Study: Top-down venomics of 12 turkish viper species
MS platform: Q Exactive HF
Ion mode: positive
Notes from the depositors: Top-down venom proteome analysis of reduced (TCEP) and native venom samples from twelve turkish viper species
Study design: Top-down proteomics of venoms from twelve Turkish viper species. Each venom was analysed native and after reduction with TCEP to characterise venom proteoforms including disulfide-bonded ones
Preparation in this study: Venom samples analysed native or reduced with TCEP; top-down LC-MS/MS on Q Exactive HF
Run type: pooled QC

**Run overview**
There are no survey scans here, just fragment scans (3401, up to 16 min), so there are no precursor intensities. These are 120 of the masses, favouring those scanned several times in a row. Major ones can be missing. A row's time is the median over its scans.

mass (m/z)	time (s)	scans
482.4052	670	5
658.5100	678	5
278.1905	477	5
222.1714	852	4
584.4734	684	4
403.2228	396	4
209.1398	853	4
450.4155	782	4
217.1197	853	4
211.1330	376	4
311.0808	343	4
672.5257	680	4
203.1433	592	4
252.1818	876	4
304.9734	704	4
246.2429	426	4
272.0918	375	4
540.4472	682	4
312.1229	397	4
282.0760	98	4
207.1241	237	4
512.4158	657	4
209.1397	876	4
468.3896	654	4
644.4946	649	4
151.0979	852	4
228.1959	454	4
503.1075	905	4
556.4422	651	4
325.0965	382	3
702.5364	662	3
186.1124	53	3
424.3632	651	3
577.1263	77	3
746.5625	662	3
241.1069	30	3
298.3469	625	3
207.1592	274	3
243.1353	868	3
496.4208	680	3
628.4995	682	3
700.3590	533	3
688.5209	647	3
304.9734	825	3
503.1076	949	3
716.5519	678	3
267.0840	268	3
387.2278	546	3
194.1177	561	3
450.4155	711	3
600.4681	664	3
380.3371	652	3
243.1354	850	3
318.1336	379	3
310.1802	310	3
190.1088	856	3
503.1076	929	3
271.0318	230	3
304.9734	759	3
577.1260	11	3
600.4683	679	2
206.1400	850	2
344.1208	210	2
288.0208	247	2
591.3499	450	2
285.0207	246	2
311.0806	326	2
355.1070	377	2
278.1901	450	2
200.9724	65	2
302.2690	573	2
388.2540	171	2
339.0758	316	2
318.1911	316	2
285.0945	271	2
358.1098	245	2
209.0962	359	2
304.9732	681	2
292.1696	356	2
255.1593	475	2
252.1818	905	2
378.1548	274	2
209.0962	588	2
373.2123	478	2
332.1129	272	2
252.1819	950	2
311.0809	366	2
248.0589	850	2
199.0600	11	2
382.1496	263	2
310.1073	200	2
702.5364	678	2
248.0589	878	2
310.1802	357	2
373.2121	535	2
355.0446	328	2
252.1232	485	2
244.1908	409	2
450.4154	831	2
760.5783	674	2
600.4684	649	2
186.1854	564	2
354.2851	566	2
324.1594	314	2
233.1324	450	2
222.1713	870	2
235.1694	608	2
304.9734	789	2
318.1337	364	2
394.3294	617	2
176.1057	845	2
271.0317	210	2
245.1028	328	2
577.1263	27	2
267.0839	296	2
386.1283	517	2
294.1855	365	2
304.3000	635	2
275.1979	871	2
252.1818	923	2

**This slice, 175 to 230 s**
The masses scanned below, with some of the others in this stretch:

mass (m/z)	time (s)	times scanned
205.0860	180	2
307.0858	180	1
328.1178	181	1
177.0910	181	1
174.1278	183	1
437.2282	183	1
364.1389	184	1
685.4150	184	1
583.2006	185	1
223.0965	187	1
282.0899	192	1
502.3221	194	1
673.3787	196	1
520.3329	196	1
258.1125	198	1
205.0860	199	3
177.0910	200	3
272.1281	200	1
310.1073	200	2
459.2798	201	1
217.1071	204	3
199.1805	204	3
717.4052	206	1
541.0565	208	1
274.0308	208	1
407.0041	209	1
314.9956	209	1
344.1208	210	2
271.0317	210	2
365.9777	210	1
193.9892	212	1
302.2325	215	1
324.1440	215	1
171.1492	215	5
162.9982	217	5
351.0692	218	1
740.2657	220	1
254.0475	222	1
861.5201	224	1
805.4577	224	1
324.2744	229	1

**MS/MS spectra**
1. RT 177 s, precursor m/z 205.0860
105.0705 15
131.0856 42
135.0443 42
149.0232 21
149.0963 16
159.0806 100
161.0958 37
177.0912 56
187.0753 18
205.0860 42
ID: Composition C12H13O3+; not identified further. Estimated probability 1.00.
Peaks:
- 205.0860 C12H13O3+ precursor
- 187.0753 C12H11O2+
- 177.0912 C11H13O2+
- 161.0958 C11H13O+
- 159.0806 C11H11O+
- 149.0963 C10H13O+
- 149.0232 C8H5O3+
- 135.0443 C8H7O2+
- 131.0856 C10H11+
- 105.0705 C8H9+

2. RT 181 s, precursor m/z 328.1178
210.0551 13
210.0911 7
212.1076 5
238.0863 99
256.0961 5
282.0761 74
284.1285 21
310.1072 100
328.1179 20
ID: Ion C18H18NO5+, likely [M+H]+ of C18H17NO5; structure open. Estimated probability 0.98.
Peaks:
- 328.1179 C18H18NO5+ precursor
- 310.1072 C18H16NO4+
- 284.1285 C17H18NO3+
- 282.0761 C16H12NO4+
- 238.0863 C15H12NO2+
- 212.1076 C14H14NO+
- 210.0911 C14H12NO+
- 210.0551 C13H8NO2+

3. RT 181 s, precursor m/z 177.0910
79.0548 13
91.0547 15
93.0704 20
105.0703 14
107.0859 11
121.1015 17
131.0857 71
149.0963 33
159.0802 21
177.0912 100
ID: Composition C11H13O2+; not identified further. Estimated probability 1.00.
Peaks:
- 177.0912 C11H13O2+ precursor
- 159.0802 C11H11O+
- 149.0963 C10H13O+
- 131.0857 C10H11+
- 121.1015 C9H13+
- 107.0859 C8H11+
- 105.0703 C8H9+
- 93.0704 C7H9+
- 91.0547 C7H7+
- 79.0548 C6H7+

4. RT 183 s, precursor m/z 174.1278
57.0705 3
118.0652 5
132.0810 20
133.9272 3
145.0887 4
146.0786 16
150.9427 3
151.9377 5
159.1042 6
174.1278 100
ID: Ion C12H16N+, likely [M+H]+ of C12H15N; structure open. Estimated probability 0.93.
Candidates for C12H15N [M+H]+, with the chance of each:
- 2,2,4-Trimethyl-1,2-dihydroquinoline, CC1=CC(C)(C)Nc2ccccc21: 39%
- CC1Cc2cccc3c2N1C(C)C3: 4%
- something else: 57%
Peaks:
- 174.1278 C12H16N+ precursor
- 159.1042 C11H13N+•
- 145.0887 C10H11N+•
- 132.0810 C9H10N+
- 118.0652 C8H8N+
- 57.0705 C4H9+

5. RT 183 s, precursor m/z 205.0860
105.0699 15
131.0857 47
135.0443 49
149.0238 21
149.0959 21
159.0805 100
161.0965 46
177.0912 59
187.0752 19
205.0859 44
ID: Composition C12H13O3+; not identified further. Estimated probability 1.00.
Peaks:
- 205.0859 C12H13O3+ precursor
- 187.0752 C12H11O2+
- 177.0912 C11H13O2+
- 161.0965 C11H13O+
- 159.0805 C11H11O+
- 149.0959 C10H13O+
- 149.0238 C8H5O3+
- 135.0443 C8H7O2+
- 131.0857 C10H11+
- 105.0699 C8H9+

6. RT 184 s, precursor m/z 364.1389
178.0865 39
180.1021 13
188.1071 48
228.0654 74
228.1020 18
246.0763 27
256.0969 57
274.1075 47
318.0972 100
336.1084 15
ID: Composition C18H22NO7+; not identified further. Estimated probability 0.99.
Peaks:
- 336.1084 C16H18NO7+
- 318.0972 C16H16NO6+
- 274.1075 C15H16NO4+
- 256.0969 C15H14NO3+
- 246.0763 C13H12NO4+
- 228.1020 C14H14NO2+
- 228.0654 C13H10NO3+
- 188.1071 C12H14NO+
- 180.1021 C10H14NO2+
- 178.0865 C10H12NO2+

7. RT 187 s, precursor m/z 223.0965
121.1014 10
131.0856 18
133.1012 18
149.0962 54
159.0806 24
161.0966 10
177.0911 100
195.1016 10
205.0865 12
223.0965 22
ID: Ion C12H15O4+, likely [M+H]+ of C12H14O4; structure open. Estimated probability 0.86.
Peaks:
- 223.0965 C12H15O4+ precursor
- 205.0865 C12H13O3+
- 195.1016 C11H15O3+
- 177.0911 C11H13O2+
- 161.0966 C11H13O+
- 159.0806 C11H11O+
- 149.0962 C10H13O+
- 133.1012 C10H13+
- 131.0856 C10H11+
- 121.1014 C9H13+

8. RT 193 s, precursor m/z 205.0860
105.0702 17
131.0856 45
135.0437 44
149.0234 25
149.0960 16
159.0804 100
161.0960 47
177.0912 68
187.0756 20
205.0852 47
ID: Composition C12H13O3+; not identified further. Estimated probability 1.00.
Peaks:
- 205.0852 C12H13O3+ precursor
- 187.0756 C12H11O2+
- 177.0912 C11H13O2+
- 161.0960 C11H13O+
- 159.0804 C11H11O+
- 149.0960 C10H13O+
- 149.0234 C8H5O3+
- 135.0437 C8H7O2+
- 131.0856 C10H11+
- 105.0702 C8H9+

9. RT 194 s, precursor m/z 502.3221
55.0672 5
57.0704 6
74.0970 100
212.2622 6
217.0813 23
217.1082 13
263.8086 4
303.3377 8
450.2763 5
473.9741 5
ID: Composition C22H48NO11+; not identified further. Another ion of the same compound would help confirm this. Estimated probability 0.94.
Peaks:
- 217.1082 C10H17O5+
- 74.0970 C4H12N+
- 57.0704 C4H9+

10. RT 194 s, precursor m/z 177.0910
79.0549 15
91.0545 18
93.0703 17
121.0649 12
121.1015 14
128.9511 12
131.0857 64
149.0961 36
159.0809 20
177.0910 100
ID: Composition C11H13O2+; not identified further. Estimated probability 1.00.
Peaks:
- 177.0910 C11H13O2+ precursor
- 159.0809 C11H11O+
- 149.0961 C10H13O+
- 131.0857 C10H11+
- 121.1015 C9H13+
- 121.0649 C8H9O+
- 93.0703 C7H9+
- 91.0545 C7H7+
- 79.0549 C6H7+

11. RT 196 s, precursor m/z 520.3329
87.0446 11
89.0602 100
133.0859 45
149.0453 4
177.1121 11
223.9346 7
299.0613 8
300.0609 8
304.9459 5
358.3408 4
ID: Best structure, with high confidence: undecaethylene glycol, OCCOCCOCCOCCOCCOCCOCCOCCOCCOCCOCCO (C22H46O12, [M+NH4]+). Estimated probability 0.93. Likely class: Organooxygen compounds.
Candidates for C22H46O12 [M+NH4]+, with the chance of each:
- undecaethylene glycol, OCCOCCOCCOCCOCCOCCOCCOCCOCCOCCOCCO: 93%
- something else: 7%
Peaks:
- 177.1121 C8H17O4+ (piece *CCOCCOCCOCCO)
- 149.0453 C5H9O5+
- 133.0859 C6H13O3+ (piece *CCOCCOCCO)
- 89.0602 C4H9O2+ (piece *CCOCCO)
- 87.0446 C4H7O2+

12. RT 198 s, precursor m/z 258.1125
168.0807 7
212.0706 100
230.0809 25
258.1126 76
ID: Ion C15H16NO3+, likely [M+H]+ of C15H15NO3; structure open. Estimated probability 0.98.
Candidates for C15H15NO3 [M+H]+, with the chance of each:
- ethyl 6-methyl-4-oxo-2-phenyl-1H-pyridine-3-carboxylate, CCOC(=O)c1c(-c2ccccc2)[nH]c(C)cc1=O: 8%
- CCOC(=O)c1c[nH]c(Cc2ccccc2)cc1=O (in silico): 3%
- something else: 89%
Peaks:
- 258.1126 C15H16NO3+ precursor
- 230.0809 C13H12NO3+
- 212.0706 C13H10NO2+
- 168.0807 C12H10N+

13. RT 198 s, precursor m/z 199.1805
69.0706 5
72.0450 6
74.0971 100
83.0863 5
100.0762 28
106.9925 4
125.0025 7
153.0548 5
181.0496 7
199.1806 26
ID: Ion C11H23N2O+, likely [M+H]+ of C11H22N2O; structure open. Estimated probability 0.93. Likely class: Organic carbonic acids and derivatives.
Candidates for C11H22N2O [M+H]+, with the chance of each:
- 3-cyclohexyl-1,1-diethylurea, CCN(CC)C(=O)NC1CCCCC1: 20%
- something else: 80%
Peaks:
- 199.1806 C11H23N2O+ precursor
- 100.0762 C5H10NO+
- 83.0863 C6H11+
- 74.0971 C4H12N+
- 72.0450 C3H6NO+
- 69.0706 C5H9+

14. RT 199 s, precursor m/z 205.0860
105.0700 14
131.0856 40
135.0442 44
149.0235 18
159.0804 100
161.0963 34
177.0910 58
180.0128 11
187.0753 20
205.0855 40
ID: Composition C12H13O3+; not identified further. Estimated probability 1.00.
Peaks:
- 205.0855 C12H13O3+ precursor
- 187.0753 C12H11O2+
- 177.0910 C11H13O2+
- 161.0963 C11H13O+
- 159.0804 C11H11O+
- 149.0235 C8H5O3+
- 135.0442 C8H7O2+
- 131.0856 C10H11+
- 105.0700 C8H9+

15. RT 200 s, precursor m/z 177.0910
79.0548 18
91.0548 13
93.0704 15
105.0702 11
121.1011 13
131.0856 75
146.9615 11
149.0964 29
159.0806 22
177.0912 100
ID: Composition C11H13O2+; not identified further. Estimated probability 1.00.
Peaks:
- 177.0912 C11H13O2+ precursor
- 159.0806 C11H11O+
- 149.0964 C10H13O+
- 131.0856 C10H11+
- 121.1011 C9H13+
- 105.0702 C8H9+
- 93.0704 C7H9+
- 91.0548 C7H7+
- 79.0548 C6H7+

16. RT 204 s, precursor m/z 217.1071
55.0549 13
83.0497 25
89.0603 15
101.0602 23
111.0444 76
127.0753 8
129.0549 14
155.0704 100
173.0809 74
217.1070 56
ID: Composition C10H17O5+; not identified further. Estimated probability 0.99.
Peaks:
- 217.1070 C10H17O5+ precursor
- 173.0809 C8H13O4+
- 155.0704 C8H11O3+
- 129.0549 C6H9O3+
- 127.0753 C7H11O2+
- 111.0444 C6H7O2+
- 101.0602 C5H9O2+
- 89.0603 C4H9O2+
- 83.0497 C5H7O+
- 55.0549 C4H7+

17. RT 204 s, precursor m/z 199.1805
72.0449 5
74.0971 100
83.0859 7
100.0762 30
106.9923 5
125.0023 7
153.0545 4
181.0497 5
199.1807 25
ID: Ion C11H23N2O+, likely [M+H]+ of C11H22N2O; structure open. Estimated probability 0.94. Likely class: Organic carbonic acids and derivatives.
Candidates for C11H22N2O [M+H]+, with the chance of each:
- 3-cyclohexyl-1,1-diethylurea, CCN(CC)C(=O)NC1CCCCC1: 20%
- something else: 80%
Peaks:
- 199.1807 C11H23N2O+ precursor
- 100.0762 C5H10NO+
- 83.0859 C6H11+
- 74.0971 C4H12N+
- 72.0449 C3H6NO+

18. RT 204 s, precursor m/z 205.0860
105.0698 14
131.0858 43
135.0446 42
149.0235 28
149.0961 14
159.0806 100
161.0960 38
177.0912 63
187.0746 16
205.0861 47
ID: Composition C12H13O3+; not identified further. Estimated probability 1.00.
Peaks:
- 205.0861 C12H13O3+ precursor
- 177.0912 C11H13O2+
- 161.0960 C11H13O+
- 159.0806 C11H11O+
- 149.0961 C10H13O+
- 149.0235 C8H5O3+
- 135.0446 C8H7O2+
- 131.0858 C10H11+
- 105.0698 C8H9+

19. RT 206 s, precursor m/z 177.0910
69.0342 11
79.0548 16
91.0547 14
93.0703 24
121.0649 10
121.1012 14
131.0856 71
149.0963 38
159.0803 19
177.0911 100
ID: Composition C11H13O2+; not identified further. Estimated probability 1.00.
Peaks:
- 177.0911 C11H13O2+ precursor
- 159.0803 C11H11O+
- 149.0963 C10H13O+
- 131.0856 C10H11+
- 121.1012 C9H13+
- 121.0649 C8H9O+
- 93.0703 C7H9+
- 91.0547 C7H7+
- 79.0548 C6H7+
- 69.0342 C4H5O+

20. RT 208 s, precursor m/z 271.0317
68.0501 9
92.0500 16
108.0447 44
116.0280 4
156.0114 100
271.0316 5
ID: [M+H]+ of sulfamethizole (C9H10N4O2S2); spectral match. Cc1nnc(NS(=O)(=O)c2ccc(N)cc2)s1. Compound class: Benzenoids / Benzene and substituted derivatives.
Peaks:
- 271.0316 C9H11N4O2S2+ precursor
- 156.0114 C6H6NO2S+ (piece *S(=O)(=O)c1ccc(N)cc1)
- 116.0280 C3H6N3S+
- 108.0447 C6H6NO+
- 92.0500 C6H6N+ (piece *c1ccc(N)cc1)
- 68.0501 C4H6N+

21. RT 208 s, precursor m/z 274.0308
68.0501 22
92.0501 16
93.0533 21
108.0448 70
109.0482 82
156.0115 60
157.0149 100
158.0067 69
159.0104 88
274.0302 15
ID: Low-mass fragments fit 108.0448 C6H6NO+, 68.0501 C4H6N+. No confident formula. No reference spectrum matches. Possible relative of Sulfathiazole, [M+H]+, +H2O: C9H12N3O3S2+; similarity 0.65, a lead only.

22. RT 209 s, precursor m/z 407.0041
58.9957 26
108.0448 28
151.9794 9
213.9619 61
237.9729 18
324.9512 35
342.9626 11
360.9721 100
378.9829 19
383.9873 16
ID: Reads as inorganic or metal-containing ion. Estimated probability 0.80.

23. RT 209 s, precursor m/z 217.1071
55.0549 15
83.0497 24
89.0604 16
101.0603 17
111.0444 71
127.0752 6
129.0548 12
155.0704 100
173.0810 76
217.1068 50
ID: [M+H]+ of C10H16O5; best candidate, uncertain: Lactone G (AA-DEG), O=C1CCCCC(=O)OCCOCCO1. Estimated probability 0.61.
Candidates for C10H16O5 [M+H]+, with the chance of each:
- Lactone G (AA-DEG), O=C1CCCCC(=O)OCCOCCO1: 61%
- something else: 39%
Peaks:
- 217.1068 C10H17O5+ precursor
- 173.0810 C8H13O4+
- 155.0704 C8H11O3+
- 129.0548 C6H9O3+
- 127.0752 C7H11O2+
- 111.0444 C6H7O2+
- 101.0603 C5H9O2+
- 89.0604 C4H9O2+
- 83.0497 C5H7O+
- 55.0549 C4H7+

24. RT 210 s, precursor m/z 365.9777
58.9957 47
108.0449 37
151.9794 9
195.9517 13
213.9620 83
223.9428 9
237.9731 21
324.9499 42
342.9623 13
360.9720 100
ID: Reads as inorganic or metal-containing ion. Estimated probability 0.80.

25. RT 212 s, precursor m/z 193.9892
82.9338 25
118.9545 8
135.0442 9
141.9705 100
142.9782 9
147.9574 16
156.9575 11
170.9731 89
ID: Reads as inorganic or metal-containing ion. Estimated probability 0.80.

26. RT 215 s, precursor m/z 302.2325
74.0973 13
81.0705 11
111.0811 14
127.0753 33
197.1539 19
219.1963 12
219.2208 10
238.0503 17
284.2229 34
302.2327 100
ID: Composition C16H32NO4+; not identified further. Estimated probability 0.98.
Peaks:
- 302.2327 C16H32NO4+ precursor
- 284.2229 C16H30NO3+
- 219.1963 C12H27O3+
- 197.1539 C12H21O2+
- 127.0753 C7H11O2+
- 111.0811 C7H11O+
- 81.0705 C6H9+
- 74.0973 C4H12N+

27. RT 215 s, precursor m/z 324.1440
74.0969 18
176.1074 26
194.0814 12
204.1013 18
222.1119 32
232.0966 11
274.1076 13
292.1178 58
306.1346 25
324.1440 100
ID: Ion C16H22NO6+, likely [M+H]+ of C16H21NO6; structure open. Estimated probability 0.71.
Peaks:
- 324.1440 C16H22NO6+ precursor
- 306.1346 C16H20NO5+
- 292.1178 C15H18NO5+
- 274.1076 C15H16NO4+
- 232.0966 C13H14NO3+
- 222.1119 C12H16NO3+
- 194.0814 C10H12NO3+
- 176.1074 C11H14NO+
- 74.0969 C4H12N+

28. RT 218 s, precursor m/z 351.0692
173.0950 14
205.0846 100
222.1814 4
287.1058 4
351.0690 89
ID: Candidate ion formulas, none certain: C14H16NaO9+, score 0.24. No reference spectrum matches.

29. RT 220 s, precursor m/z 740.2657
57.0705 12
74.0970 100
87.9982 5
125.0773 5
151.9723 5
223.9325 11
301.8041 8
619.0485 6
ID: Low-mass fragments fit 74.0970 C4H12N+, 57.0705 C4H9+. No confident formula. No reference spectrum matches.

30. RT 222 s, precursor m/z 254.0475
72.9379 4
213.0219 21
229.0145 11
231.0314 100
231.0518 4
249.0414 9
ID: Reads as iron adduct ion (FeC10H16NO3+). Estimated probability 0.74.

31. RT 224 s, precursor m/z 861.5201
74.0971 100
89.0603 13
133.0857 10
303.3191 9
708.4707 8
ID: Low-mass fragments fit 89.0603 C4H9O2+, 74.0971 C4H12N+. No confident formula. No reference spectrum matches.

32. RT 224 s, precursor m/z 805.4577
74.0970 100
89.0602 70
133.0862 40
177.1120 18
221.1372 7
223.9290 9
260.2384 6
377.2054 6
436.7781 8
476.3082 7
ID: Low-mass fragments fit 133.0862 C6H13O3+, 89.0602 C4H9O2+, 74.0970 C4H12N+. No confident formula. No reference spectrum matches.

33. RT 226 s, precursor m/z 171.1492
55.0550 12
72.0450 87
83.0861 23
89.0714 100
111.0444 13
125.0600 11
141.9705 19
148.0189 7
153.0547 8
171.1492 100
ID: Ion C9H19N2O+, likely [M+H]+ of C9H18N2O; structure open. Estimated probability 0.90.
Candidates for C9H18N2O [M+H]+, with the chance of each:
- 3-Cyclohexyl-1,1-dimethylurea, CN(C)C(=O)NC1CCCCC1: 49%
- something else: 51%
Peaks:
- 171.1492 C9H19N2O+ precursor
- 89.0714 C3H9N2O+
- 83.0861 C6H11+
- 72.0450 C3H6NO+
- 55.0550 C4H7+

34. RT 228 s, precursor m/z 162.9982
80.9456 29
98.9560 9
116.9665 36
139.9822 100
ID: Reads as inorganic or metal-containing ion. Estimated probability 0.80.

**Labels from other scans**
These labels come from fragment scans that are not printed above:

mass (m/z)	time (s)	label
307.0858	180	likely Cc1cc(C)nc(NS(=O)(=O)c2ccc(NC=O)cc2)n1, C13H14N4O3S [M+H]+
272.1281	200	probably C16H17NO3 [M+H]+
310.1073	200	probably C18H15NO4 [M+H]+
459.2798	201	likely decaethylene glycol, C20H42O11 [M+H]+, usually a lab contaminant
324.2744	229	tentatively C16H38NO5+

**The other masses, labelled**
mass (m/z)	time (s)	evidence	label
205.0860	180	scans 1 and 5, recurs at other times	C12H13O3+ (perhaps background, or a peak's tail)
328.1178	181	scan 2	probably C18H17NO5 [M+H]+
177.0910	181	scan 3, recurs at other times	C11H13O2+ (perhaps background, or a peak's tail)
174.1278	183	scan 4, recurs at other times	probably C12H15N [M+H]+ (perhaps background, or a peak's tail)
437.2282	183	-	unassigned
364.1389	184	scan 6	C18H22NO7+
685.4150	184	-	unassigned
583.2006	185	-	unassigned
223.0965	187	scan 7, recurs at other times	probably C12H14O4 [M+H]+ (perhaps background, or a peak's tail)
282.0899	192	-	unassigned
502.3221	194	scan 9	probably C22H48NO11+
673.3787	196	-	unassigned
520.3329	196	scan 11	undecaethylene glycol, C22H46O12 [M+NH4]+, usually a lab contaminant
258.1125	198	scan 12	probably C15H15NO3 [M+H]+
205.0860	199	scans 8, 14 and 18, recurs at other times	C12H13O3+ (perhaps background, or a peak's tail)
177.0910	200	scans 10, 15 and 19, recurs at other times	C11H13O2+ (perhaps background, or a peak's tail)
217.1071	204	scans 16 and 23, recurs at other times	tentatively Lactone G (AA-DEG), C10H16O5 [M+H]+, usually a lab contaminant (perhaps background, or a peak's tail)
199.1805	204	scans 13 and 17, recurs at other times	probably C11H22N2O [M+H]+ (perhaps background, or a peak's tail)
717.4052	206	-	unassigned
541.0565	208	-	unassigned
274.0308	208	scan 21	unassigned
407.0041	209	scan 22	probably an inorganic or metal-containing ion
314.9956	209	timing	probably [M+2Na-H]+ of the molecule that gives 271.0317 (putatively sulfamethizole), often an added standard
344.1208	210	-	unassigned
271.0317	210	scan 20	putatively sulfamethizole, C9H10N4O2S2 [M+H]+, often an added standard
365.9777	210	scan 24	probably an inorganic or metal-containing ion
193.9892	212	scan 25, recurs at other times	probably an inorganic or metal-containing ion (perhaps background, or a peak's tail)
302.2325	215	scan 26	C16H32NO4+
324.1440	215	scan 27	probably C16H21NO6 [M+H]+
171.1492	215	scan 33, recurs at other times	probably C9H18N2O [M+H]+ (perhaps background, or a peak's tail)
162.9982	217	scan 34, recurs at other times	probably an inorganic or metal-containing ion (perhaps background, or a peak's tail)
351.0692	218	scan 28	unassigned
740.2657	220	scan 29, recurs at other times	unassigned (perhaps background, or a peak's tail)
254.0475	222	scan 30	probably an iron adduct ion
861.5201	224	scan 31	unassigned
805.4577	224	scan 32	unassigned

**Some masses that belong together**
- At 210 s, 2 masses probably come from one molecule, putatively sulfamethizole (C9H10N4O2S2), often an added standard: 271.0317 [M+H]+ and 314.9956 [M+2Na-H]+.